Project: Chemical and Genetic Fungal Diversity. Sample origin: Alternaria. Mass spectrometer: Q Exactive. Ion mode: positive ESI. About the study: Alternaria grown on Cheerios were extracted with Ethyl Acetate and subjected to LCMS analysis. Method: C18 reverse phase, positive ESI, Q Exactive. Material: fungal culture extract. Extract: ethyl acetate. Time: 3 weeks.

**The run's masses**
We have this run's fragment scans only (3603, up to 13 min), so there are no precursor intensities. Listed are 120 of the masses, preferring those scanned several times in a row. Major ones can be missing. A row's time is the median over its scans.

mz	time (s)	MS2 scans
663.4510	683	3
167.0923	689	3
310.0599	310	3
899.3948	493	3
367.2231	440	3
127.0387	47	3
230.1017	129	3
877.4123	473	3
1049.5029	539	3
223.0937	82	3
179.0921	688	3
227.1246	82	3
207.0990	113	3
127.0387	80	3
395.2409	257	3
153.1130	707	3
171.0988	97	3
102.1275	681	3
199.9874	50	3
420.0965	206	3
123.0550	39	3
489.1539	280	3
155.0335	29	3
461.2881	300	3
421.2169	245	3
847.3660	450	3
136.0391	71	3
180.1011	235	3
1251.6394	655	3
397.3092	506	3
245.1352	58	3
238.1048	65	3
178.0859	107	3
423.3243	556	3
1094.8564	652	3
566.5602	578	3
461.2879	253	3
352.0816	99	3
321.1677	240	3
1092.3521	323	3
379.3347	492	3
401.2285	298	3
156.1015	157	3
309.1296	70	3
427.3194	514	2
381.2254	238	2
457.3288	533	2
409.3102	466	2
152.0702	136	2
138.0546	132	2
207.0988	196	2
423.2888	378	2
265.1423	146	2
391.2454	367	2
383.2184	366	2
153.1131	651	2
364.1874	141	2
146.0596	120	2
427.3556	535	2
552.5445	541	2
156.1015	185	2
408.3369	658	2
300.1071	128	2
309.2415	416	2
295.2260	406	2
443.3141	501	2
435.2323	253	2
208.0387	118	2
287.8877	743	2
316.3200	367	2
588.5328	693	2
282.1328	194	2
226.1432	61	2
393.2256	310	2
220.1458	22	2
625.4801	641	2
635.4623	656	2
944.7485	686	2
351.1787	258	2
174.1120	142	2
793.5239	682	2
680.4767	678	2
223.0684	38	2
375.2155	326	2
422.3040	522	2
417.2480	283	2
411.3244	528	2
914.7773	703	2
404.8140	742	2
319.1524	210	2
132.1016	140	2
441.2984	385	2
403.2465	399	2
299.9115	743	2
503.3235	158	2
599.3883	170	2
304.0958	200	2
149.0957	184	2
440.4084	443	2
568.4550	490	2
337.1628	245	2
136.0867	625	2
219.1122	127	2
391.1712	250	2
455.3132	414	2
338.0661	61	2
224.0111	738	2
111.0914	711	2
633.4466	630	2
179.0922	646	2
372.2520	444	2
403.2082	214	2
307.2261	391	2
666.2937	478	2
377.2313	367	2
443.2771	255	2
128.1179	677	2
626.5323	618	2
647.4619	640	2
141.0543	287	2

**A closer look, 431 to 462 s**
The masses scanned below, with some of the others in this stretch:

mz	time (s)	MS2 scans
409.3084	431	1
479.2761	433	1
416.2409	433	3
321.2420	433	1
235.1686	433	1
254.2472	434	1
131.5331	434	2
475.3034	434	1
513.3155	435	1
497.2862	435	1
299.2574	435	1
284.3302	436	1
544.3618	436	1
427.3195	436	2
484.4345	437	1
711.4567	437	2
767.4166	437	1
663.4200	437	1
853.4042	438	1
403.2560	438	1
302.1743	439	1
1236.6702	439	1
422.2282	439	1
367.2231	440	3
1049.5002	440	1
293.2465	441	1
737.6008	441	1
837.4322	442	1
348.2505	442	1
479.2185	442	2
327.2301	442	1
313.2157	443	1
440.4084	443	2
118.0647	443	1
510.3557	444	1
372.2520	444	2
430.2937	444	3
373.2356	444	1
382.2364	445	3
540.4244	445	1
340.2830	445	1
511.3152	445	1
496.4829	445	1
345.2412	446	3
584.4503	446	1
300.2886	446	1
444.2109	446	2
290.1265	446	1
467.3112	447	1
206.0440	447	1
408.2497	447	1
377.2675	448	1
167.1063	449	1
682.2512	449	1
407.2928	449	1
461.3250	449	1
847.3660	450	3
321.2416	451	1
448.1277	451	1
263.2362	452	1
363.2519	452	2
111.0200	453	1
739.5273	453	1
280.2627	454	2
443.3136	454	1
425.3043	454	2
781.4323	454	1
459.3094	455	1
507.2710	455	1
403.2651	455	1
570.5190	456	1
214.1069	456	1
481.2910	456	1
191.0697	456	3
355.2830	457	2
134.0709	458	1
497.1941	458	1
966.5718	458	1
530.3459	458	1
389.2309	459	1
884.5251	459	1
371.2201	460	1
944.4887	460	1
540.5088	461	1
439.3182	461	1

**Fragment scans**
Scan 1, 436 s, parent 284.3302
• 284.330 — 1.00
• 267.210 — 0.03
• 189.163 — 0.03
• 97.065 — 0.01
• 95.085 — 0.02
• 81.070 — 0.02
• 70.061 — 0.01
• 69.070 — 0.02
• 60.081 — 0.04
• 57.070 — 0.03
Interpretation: Ion formula C19H42N+; adduct and structure open. A better scan would help confirm this.

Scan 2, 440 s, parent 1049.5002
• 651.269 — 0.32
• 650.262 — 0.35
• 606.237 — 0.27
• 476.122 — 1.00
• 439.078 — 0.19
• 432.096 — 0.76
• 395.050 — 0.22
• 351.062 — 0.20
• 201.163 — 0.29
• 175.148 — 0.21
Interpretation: No annotation.

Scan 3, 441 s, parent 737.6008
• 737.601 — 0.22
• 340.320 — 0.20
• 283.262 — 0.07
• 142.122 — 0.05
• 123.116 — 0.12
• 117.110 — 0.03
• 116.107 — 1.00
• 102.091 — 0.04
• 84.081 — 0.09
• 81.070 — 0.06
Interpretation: Ranked ion formulas (unconfirmed): C43H81N2O7+, score 0.78. Assuming C43H81N2O7+: fragment formulas: 340.320 C21H42NO2+, 283.262 C18H35O2+, 142.122 C8H16NO+, 123.116 C9H15+, 116.107 C6H14NO+, 102.091 C5H12NO+, 84.081 C5H10N+, 81.070 C6H9+.

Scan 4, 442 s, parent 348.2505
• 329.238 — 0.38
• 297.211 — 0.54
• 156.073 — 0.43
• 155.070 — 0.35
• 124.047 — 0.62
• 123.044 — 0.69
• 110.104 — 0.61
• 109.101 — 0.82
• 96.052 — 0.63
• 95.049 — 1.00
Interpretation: Ion formula probably C19H35NNaO3+. Another ion of the same compound would help confirm this.

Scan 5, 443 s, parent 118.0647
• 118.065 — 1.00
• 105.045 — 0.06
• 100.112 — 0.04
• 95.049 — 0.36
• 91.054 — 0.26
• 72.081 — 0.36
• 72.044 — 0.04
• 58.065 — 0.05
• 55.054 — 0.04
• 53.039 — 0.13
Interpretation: Ion formula probably C8H8N+.

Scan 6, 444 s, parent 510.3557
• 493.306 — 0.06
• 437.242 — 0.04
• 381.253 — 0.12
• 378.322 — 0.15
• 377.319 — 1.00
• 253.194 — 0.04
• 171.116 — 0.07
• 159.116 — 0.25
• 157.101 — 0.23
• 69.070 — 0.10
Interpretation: Ion formula probably C32H48NO4+.
Peak formulas, by exact mass:
377.319 = C28H41+
171.116 = C13H15+
159.116 = C12H15+
157.101 = C12H13+
69.070 = C5H9+

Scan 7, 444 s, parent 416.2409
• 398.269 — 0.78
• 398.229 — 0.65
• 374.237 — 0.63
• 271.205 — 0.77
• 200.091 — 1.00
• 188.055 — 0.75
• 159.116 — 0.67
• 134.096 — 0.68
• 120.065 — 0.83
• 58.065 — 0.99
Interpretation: Ranked ion formulas (unconfirmed): C24H34NO5+, score 0.75. The first would be C24H33NO5 as [M+H]+. Assuming C24H34NO5+: fragment formulas: 271.205 C19H27O+, 200.091 C9H14NO4+, 188.055 C7H10NO5+, 159.116 C12H15+, 134.096 C9H12N+, 120.065 C4H10NO3+, 58.065 C3H8N+. Mass differences fit H2O to 398.229.

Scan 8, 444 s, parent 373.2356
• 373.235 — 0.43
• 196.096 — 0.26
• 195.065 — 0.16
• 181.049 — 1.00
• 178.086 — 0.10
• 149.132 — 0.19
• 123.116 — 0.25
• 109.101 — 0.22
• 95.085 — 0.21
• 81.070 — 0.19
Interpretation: C23H33O4+; most likely C23H32O4 as [M+H]+. No structure assigned.
Peak formulas, by exact mass:
373.235 = precursor
195.065 = C10H11O4+
181.049 = C9H9O4+
149.132 = C11H17+
123.116 = C9H15+
109.101 = C8H13+
95.085 = C7H11+
81.070 = C6H9+

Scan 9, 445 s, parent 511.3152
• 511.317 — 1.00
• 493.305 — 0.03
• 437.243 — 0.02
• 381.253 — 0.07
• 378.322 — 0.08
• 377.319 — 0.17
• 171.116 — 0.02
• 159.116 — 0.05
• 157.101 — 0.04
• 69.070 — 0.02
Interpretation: Ion formula probably C25H48N2NaO5S+.
Ranked candidates for C25H48N2O5S [M+Na]+:
CCCCCCCCCCCCCC(=O)SCCNC(=O)CCNC(=O)C(O)C(C)(C)CO (in silico) (0.18)
not listed (0.82)
Peak formulas, by exact mass:
511.317 = precursor
493.305 = C25H46N2NaO4S+ (loss of H2O)
437.243 = C21H38N2NaO4S+ (loss of C4H10O)
381.253 = C19H38N2NaO2S+
171.116 = C13H15+
159.116 = C12H15+
157.101 = C12H13+
69.070 = C5H9+

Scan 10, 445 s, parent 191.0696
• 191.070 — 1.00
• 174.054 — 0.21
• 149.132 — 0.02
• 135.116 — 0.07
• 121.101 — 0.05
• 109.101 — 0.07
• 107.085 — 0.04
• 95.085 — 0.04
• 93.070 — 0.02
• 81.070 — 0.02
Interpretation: Ion formula C11H11O3+; adduct and structure open. Another ion of the same compound would help confirm this.

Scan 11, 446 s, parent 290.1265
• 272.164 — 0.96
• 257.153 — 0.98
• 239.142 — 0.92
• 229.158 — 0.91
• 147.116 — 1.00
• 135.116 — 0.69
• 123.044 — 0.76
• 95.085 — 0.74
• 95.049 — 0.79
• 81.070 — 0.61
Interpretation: Small ions: 147.116 C11H15+, 135.116 C10H15+, 123.044 C7H7O2+, 95.085 C7H11+, 95.049 C6H7O+, 81.070 C6H9+.

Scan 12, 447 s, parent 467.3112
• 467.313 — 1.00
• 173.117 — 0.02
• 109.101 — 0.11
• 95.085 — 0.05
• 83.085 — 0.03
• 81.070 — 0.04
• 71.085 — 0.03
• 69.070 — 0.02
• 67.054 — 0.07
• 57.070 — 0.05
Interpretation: Ion formula probably C28H44NaO4+.
Ranked candidates for C28H44O4 [M+Na]+:
3beta,5alpha,9alpha-trihydroxyergosta-7,22-dien-6-one, CC(C)C(C)C=CC(C)C1CCC2C3=CC(=O)C4(O)CC(O)CCC4(C)C3(O)CCC21C (0.11)
not listed (0.89)
Peak formulas, by exact mass:
467.313 = precursor
173.117 = C9H17O3+
109.101 = C8H13+
95.085 = C7H11+
83.085 = C6H11+
81.070 = C6H9+
71.085 = C5H11+
69.070 = C5H9+
67.054 = C5H7+
57.070 = C4H9+

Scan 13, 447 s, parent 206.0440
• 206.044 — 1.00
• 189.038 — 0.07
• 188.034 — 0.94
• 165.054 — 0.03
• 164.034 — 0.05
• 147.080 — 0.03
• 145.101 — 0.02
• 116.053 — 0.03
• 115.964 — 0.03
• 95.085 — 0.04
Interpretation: Ion formula probably C10H8NO4+.
Peak formulas, by exact mass:
206.044 = precursor
188.034 = C10H6NO3+ (loss of H2O)
164.034 = C8H6NO3+ (loss of C2H2O)

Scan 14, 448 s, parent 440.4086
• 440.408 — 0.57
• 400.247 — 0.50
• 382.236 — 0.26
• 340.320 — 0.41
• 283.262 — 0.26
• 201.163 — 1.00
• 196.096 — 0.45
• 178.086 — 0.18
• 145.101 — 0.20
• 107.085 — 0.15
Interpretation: Ion formula probably C27H54NO3+.
Ranked candidates for C27H53NO3 [M+H]+:
CCCCCCCCCCCCCCCC(=O)OCCN1C(C)(C)CC(O)CC1(C)C (in silico) (0.14)
not listed (0.86)
Peak formulas, by exact mass:
440.408 = precursor
340.320 = C21H42NO2+
283.262 = C18H35O2+
201.163 = C15H21+
145.101 = C11H13+
107.085 = C8H11+

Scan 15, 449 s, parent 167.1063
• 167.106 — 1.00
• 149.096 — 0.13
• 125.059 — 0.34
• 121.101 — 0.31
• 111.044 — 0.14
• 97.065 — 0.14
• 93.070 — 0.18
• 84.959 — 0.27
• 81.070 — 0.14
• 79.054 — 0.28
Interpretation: C10H15O2+; most likely C10H14O2 as [M+H]+. No structure assigned.
Ranked candidates for C10H14O2 [M+H]+:
Perillic acid, C=C(C)C1CC=C(C(=O)O)CC1 (0.20)
myrtenic acid, CC1(C)C2CC=C(C(=O)O)C1C2 (0.06)
not listed (0.74)
Peak formulas, by exact mass:
167.106 = precursor
149.096 = C10H13O+ (loss of H2O)
125.059 = C7H9O2+ (loss of C3H6)
111.044 = C6H7O2+ (loss of C4H8)
97.065 = C6H9O+ (loss of C4H6O)
93.070 = C7H9+ (loss of C3H6O2)
81.070 = C6H9+ (loss of C4H6O2)
79.054 = C6H7+ (loss of C4H8O2)

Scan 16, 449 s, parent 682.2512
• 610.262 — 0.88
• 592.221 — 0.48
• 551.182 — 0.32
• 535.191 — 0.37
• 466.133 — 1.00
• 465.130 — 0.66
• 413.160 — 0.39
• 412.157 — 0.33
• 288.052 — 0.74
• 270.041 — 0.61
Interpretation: Not annotated.

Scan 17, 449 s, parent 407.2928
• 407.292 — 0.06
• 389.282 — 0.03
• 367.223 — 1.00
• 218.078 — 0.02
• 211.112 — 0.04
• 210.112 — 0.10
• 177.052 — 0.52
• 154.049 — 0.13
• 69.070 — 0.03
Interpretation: Ion formula probably C28H39O2+. Another ion of the same compound would help confirm this. Much of the strong signal is not assigned to this ion.

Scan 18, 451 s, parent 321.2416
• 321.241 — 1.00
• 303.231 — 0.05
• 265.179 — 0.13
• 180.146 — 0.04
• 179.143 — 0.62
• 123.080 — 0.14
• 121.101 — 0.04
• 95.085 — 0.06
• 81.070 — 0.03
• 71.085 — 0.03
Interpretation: Tentatively the lipid FA 20:4;O (C20H32O3, [M+H]+).
Peak formulas, by exact mass:
321.241 = precursor
303.231 = C20H31O2+ (loss of H2O)
265.179 = C16H25O3+ (loss of C4H8)
179.143 = C12H19O+
123.080 = C8H11O+
95.085 = C7H11+
81.070 = C6H9+
71.085 = C5H11+

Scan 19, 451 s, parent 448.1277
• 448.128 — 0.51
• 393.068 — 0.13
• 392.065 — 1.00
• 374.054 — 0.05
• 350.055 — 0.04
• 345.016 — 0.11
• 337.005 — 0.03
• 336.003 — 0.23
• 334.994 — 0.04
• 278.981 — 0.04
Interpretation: Reads as metal adduct ion.

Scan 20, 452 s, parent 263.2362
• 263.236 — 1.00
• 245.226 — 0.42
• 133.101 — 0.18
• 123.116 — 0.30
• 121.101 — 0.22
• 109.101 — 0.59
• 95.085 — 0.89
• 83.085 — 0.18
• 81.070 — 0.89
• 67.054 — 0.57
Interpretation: Ion formula C18H31O+; adduct and structure open. Likely class: Fatty Acyls.
Peak formulas, by exact mass:
263.236 = precursor
245.226 = C18H29+ (loss of H2O)
133.101 = C10H13+
123.116 = C9H15+
109.101 = C8H13+
95.085 = C7H11+
83.085 = C6H11+
81.070 = C6H9+
67.054 = C5H7+

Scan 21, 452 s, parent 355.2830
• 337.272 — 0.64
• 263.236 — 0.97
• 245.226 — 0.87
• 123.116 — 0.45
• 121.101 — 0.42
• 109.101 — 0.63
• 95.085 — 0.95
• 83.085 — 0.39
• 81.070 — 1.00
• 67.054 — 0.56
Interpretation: C21H39O4+; most likely C21H38O4 as [M+H]+. No structure assigned.
Peak formulas, by exact mass:
337.272 = C21H37O3+ (loss of H2O)
263.236 = C18H31O+ (loss of C3H8O3)
245.226 = C18H29+
123.116 = C9H15+
109.101 = C8H13+
95.085 = C7H11+
83.085 = C6H11+
81.070 = C6H9+
67.054 = C5H7+

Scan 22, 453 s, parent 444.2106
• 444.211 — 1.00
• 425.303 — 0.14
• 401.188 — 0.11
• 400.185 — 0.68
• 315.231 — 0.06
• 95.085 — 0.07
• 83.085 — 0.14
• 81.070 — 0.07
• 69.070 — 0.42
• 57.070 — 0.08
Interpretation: Small ions: 95.085 C7H11+, 83.085 C6H11+, 81.070 C6H9+, 69.070 C5H9+, 57.070 C4H9+.

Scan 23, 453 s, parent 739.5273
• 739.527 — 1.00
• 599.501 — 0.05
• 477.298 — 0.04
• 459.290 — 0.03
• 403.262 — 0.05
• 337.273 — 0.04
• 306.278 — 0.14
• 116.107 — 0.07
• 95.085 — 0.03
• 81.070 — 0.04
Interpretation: Small ions: 116.107 C6H14NO+, 95.085 C7H11+, 81.070 C6H9+.

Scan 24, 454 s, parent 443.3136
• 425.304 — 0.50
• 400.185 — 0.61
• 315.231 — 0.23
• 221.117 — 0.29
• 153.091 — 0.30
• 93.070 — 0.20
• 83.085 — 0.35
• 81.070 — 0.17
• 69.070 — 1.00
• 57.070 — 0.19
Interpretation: Ion formula probably C28H43O4+.
Peak formulas, by exact mass:
425.304 = C28H41O3+ (loss of H2O)
315.231 = C21H31O2+
221.117 = C13H17O3+
153.091 = C9H13O2+
93.070 = C7H9+
83.085 = C6H11+
81.070 = C6H9+
69.070 = C5H9+
57.070 = C4H9+

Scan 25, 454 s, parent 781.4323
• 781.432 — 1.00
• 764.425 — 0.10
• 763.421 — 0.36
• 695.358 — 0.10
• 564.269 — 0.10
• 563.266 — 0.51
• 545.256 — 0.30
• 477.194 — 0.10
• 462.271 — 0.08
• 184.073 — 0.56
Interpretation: Mass differences fit H2O to 763.421.

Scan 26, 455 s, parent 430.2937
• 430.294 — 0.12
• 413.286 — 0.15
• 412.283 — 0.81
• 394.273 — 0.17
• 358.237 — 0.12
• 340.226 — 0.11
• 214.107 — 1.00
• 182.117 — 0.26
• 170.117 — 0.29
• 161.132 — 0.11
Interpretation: Level 2: C26H39NO4 | [M+H]+ | CCC(C)c1c(O)c(C(=O)C2C3C(C)CC(C)CC3C=CC2C2(C)OC2C)c(O)n1C.
Peak formulas, by exact mass:
430.294 = precursor
412.283 = C26H38NO3+ (loss of H2O)
394.273 = C26H36NO2+ (loss of 2 H2O)
358.237 = C22H32NO3+ from *C1C=CC2CC(C)CC(C)C2C1C(=O)c1c(O)c(C(C)CC)n(C)c1O
340.226 = C22H30NO2+ (loss of C4H10O2)
214.107 = C10H16NO4+
182.117 = C10H16NO2+
170.117 = C9H16NO2+ from *c1c(O)c(C(C)CC)n(C)c1O
161.132 = C12H17+

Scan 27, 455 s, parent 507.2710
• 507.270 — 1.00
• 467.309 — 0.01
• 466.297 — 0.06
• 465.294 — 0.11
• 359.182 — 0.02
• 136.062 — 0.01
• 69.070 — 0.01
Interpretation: Ion formula probably C29H40NaO6+. Another ion of the same compound would help confirm this.

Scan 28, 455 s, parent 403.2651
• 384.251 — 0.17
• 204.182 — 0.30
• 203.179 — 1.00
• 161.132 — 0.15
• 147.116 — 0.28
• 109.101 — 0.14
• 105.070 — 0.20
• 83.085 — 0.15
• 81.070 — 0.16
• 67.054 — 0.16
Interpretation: Small ions: 161.132 C12H17+, 147.116 C11H15+, 109.101 C8H13+, 105.070 C8H9+, 83.085 C6H11+, 81.070 C6H9+, 67.054 C5H7+.

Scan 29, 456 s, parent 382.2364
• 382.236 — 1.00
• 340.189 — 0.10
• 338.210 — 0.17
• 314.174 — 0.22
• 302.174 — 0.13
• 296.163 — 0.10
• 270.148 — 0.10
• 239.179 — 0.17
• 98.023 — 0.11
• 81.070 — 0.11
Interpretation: Ion formula C24H32NO3+; adduct and structure open.
Peak formulas, by exact mass:
382.236 = precursor
340.189 = C21H26NO3+ (loss of C3H6)
338.210 = C22H28NO2+ (loss of C2H4O)
314.174 = C19H24NO3+ (loss of C5H8)
302.174 = C18H24NO3+ (loss of C6H8)
296.163 = C19H22NO2+ (loss of C5H10O)
270.148 = C17H20NO2+
239.179 = C18H23+
98.023 = C4H4NO2+
81.070 = C6H9+

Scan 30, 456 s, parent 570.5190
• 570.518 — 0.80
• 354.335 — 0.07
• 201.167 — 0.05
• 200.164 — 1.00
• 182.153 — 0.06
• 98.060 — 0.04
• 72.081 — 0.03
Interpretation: Ranked ion formulas (unconfirmed): C33H68N3O4+, score 0.23.

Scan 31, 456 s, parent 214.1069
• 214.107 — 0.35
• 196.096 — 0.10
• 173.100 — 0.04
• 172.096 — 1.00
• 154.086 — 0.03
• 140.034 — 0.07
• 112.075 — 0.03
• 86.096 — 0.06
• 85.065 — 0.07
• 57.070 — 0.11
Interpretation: Ion formula C10H16NO4+; adduct and structure open.
Peak formulas, by exact mass:
214.107 = precursor
196.096 = C10H14NO3+ (loss of H2O)
172.096 = C8H14NO3+ (loss of C2H2O)
140.034 = C6H6NO3+ (loss of C4H10O)
86.096 = C5H12N+
85.065 = C5H9O+
57.070 = C4H9+

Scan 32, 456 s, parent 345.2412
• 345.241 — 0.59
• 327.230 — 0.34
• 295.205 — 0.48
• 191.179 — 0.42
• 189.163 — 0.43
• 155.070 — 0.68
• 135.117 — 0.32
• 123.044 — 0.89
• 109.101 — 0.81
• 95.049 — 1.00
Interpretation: Ion formula C22H33O3+; adduct and structure open. Likely class: Prenol lipids.
Peak formulas, by exact mass:
345.241 = precursor
327.230 = C22H31O2+ (loss of H2O)
295.205 = C21H27O+
191.179 = C14H23+
189.163 = C14H21+
155.070 = C8H11O3+
135.117 = C10H15+
123.044 = C7H7O2+
109.101 = C8H13+
95.049 = C6H7O+

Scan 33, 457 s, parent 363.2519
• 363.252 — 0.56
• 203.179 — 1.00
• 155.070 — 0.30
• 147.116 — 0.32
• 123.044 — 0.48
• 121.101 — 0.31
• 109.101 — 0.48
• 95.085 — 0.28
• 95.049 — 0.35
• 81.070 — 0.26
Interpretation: Ion formula C22H35O4+; adduct and structure open.
Peak formulas, by exact mass:
363.252 = precursor
203.179 = C15H23+
155.070 = C8H11O3+
147.116 = C11H15+
123.044 = C7H7O2+
109.101 = C8H13+
95.085 = C7H11+
95.049 = C6H7O+
81.070 = C6H9+

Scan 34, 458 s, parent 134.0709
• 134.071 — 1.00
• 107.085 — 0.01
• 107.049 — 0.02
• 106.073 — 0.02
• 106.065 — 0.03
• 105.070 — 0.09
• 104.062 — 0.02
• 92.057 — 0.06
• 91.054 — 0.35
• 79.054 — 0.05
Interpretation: C7H8N3+; most likely C7H7N3 as [M+H]+. No structure assigned.

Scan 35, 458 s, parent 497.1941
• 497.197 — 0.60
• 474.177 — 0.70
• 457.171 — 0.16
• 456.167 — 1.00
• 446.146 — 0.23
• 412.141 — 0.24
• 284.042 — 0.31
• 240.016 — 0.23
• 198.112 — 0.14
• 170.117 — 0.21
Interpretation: Small ions: 170.117 C9H16NO2+.

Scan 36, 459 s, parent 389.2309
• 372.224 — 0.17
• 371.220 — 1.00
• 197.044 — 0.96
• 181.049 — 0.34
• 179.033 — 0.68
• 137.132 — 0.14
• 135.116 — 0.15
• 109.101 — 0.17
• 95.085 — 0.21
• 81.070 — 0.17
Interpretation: Ion formula C23H33O5+; adduct and structure open.
Peak formulas, by exact mass:
371.220 = C23H31O4+ (loss of H2O)
197.044 = C9H9O5+
181.049 = C9H9O4+
179.033 = C9H7O4+
137.132 = C10H17+
135.116 = C10H15+
109.101 = C8H13+
95.085 = C7H11+
81.070 = C6H9+

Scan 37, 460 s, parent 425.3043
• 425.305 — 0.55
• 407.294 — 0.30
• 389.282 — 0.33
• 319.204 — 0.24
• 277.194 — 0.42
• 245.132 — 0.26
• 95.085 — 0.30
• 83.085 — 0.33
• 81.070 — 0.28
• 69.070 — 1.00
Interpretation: Ion formula C28H41O3+; adduct and structure open.
Peak formulas, by exact mass:
425.305 = precursor
407.294 = C28H39O2+ (loss of H2O)
389.282 = C28H37O+ (loss of 2 H2O)
277.194 = C21H25+
95.085 = C7H11+
83.085 = C6H11+
81.070 = C6H9+
69.070 = C5H9+

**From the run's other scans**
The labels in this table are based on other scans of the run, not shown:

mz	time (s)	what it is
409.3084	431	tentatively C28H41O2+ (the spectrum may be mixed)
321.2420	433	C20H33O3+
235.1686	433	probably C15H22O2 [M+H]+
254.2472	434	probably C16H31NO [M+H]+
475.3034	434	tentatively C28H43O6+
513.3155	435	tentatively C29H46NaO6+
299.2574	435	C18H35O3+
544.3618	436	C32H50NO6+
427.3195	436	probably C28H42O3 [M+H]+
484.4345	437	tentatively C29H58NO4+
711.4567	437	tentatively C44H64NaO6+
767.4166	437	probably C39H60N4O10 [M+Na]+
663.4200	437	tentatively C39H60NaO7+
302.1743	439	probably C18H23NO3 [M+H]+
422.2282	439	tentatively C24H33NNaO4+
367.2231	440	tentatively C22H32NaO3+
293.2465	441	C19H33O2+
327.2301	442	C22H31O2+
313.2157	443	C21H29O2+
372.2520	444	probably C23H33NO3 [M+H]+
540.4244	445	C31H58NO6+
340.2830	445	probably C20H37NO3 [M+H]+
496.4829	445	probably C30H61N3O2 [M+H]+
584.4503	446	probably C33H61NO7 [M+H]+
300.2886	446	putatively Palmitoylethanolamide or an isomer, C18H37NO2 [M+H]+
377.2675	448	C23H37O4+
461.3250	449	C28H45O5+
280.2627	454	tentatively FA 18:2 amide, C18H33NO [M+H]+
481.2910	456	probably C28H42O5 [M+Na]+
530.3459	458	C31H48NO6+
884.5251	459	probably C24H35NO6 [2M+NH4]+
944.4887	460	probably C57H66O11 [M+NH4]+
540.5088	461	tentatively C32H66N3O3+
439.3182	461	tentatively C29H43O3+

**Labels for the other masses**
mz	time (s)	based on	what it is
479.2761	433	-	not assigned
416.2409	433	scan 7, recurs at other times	not assigned (perhaps background, or a peak's tail)
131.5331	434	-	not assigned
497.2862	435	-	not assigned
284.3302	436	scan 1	probably C19H42N+
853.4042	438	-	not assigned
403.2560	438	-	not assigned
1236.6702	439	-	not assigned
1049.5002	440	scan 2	not assigned
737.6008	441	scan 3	not assigned
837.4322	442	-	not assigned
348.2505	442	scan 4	tentatively C19H35NNaO3+
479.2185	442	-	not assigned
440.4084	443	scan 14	tentatively C27H54NO3+
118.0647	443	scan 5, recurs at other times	tentatively C8H8N+ (perhaps background, or a peak's tail)
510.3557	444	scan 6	tentatively C32H48NO4+
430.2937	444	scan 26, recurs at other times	putatively CCC(C)c1c(O)c(C(=O)C2C3C(C)CC(C)CC3C=CC2C2(C)OC2C)c(O)n1C, C26H39NO4 [M+H]+ (perhaps background, or a peak's tail)
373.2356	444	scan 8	probably C23H32O4 [M+H]+
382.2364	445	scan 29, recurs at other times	C24H32NO3+ (perhaps background, or a peak's tail)
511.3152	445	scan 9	tentatively C25H48N2NaO5S+
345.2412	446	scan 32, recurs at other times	C22H33O3+ (perhaps background, or a peak's tail)
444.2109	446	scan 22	not assigned
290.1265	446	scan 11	not assigned
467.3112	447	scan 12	tentatively C28H44NaO4+
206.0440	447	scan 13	tentatively C10H8NO4+
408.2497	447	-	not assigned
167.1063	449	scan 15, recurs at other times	probably C10H14O2 [M+H]+ (perhaps background, or a peak's tail)
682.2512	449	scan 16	not assigned
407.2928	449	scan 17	tentatively C28H39O2+ (the spectrum may be mixed)
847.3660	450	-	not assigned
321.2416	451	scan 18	tentatively FA 20:4;O, C20H32O3 [M+H]+
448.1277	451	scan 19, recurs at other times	probably a metal adduct ion (perhaps background, or a peak's tail)
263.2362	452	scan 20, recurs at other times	C18H31O+ (perhaps background, or a peak's tail)
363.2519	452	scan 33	C22H35O4+
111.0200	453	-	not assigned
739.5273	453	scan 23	not assigned
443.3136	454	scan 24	tentatively C28H43O4+
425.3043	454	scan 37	C28H41O3+
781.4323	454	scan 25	not assigned
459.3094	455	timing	probably [M+H]+ of the molecule that gives 481.2910 (C28H42O5)
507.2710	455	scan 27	tentatively C29H40NaO6+
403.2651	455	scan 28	not assigned
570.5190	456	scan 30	not assigned
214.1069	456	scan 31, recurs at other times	C10H16NO4+ (perhaps background, or a peak's tail)
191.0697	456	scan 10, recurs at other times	probably C11H11O3+ (perhaps background, or a peak's tail)
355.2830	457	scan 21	probably C21H38O4 [M+H]+
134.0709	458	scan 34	probably C7H7N3 [M+H]+
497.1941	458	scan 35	not assigned
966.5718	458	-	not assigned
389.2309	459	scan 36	C23H33O5+
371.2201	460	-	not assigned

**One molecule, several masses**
- At 456 s, 2 masses probably come from one molecule, C28H42O5: 481.2910 [M+Na]+ and 459.3094 [M+H]+.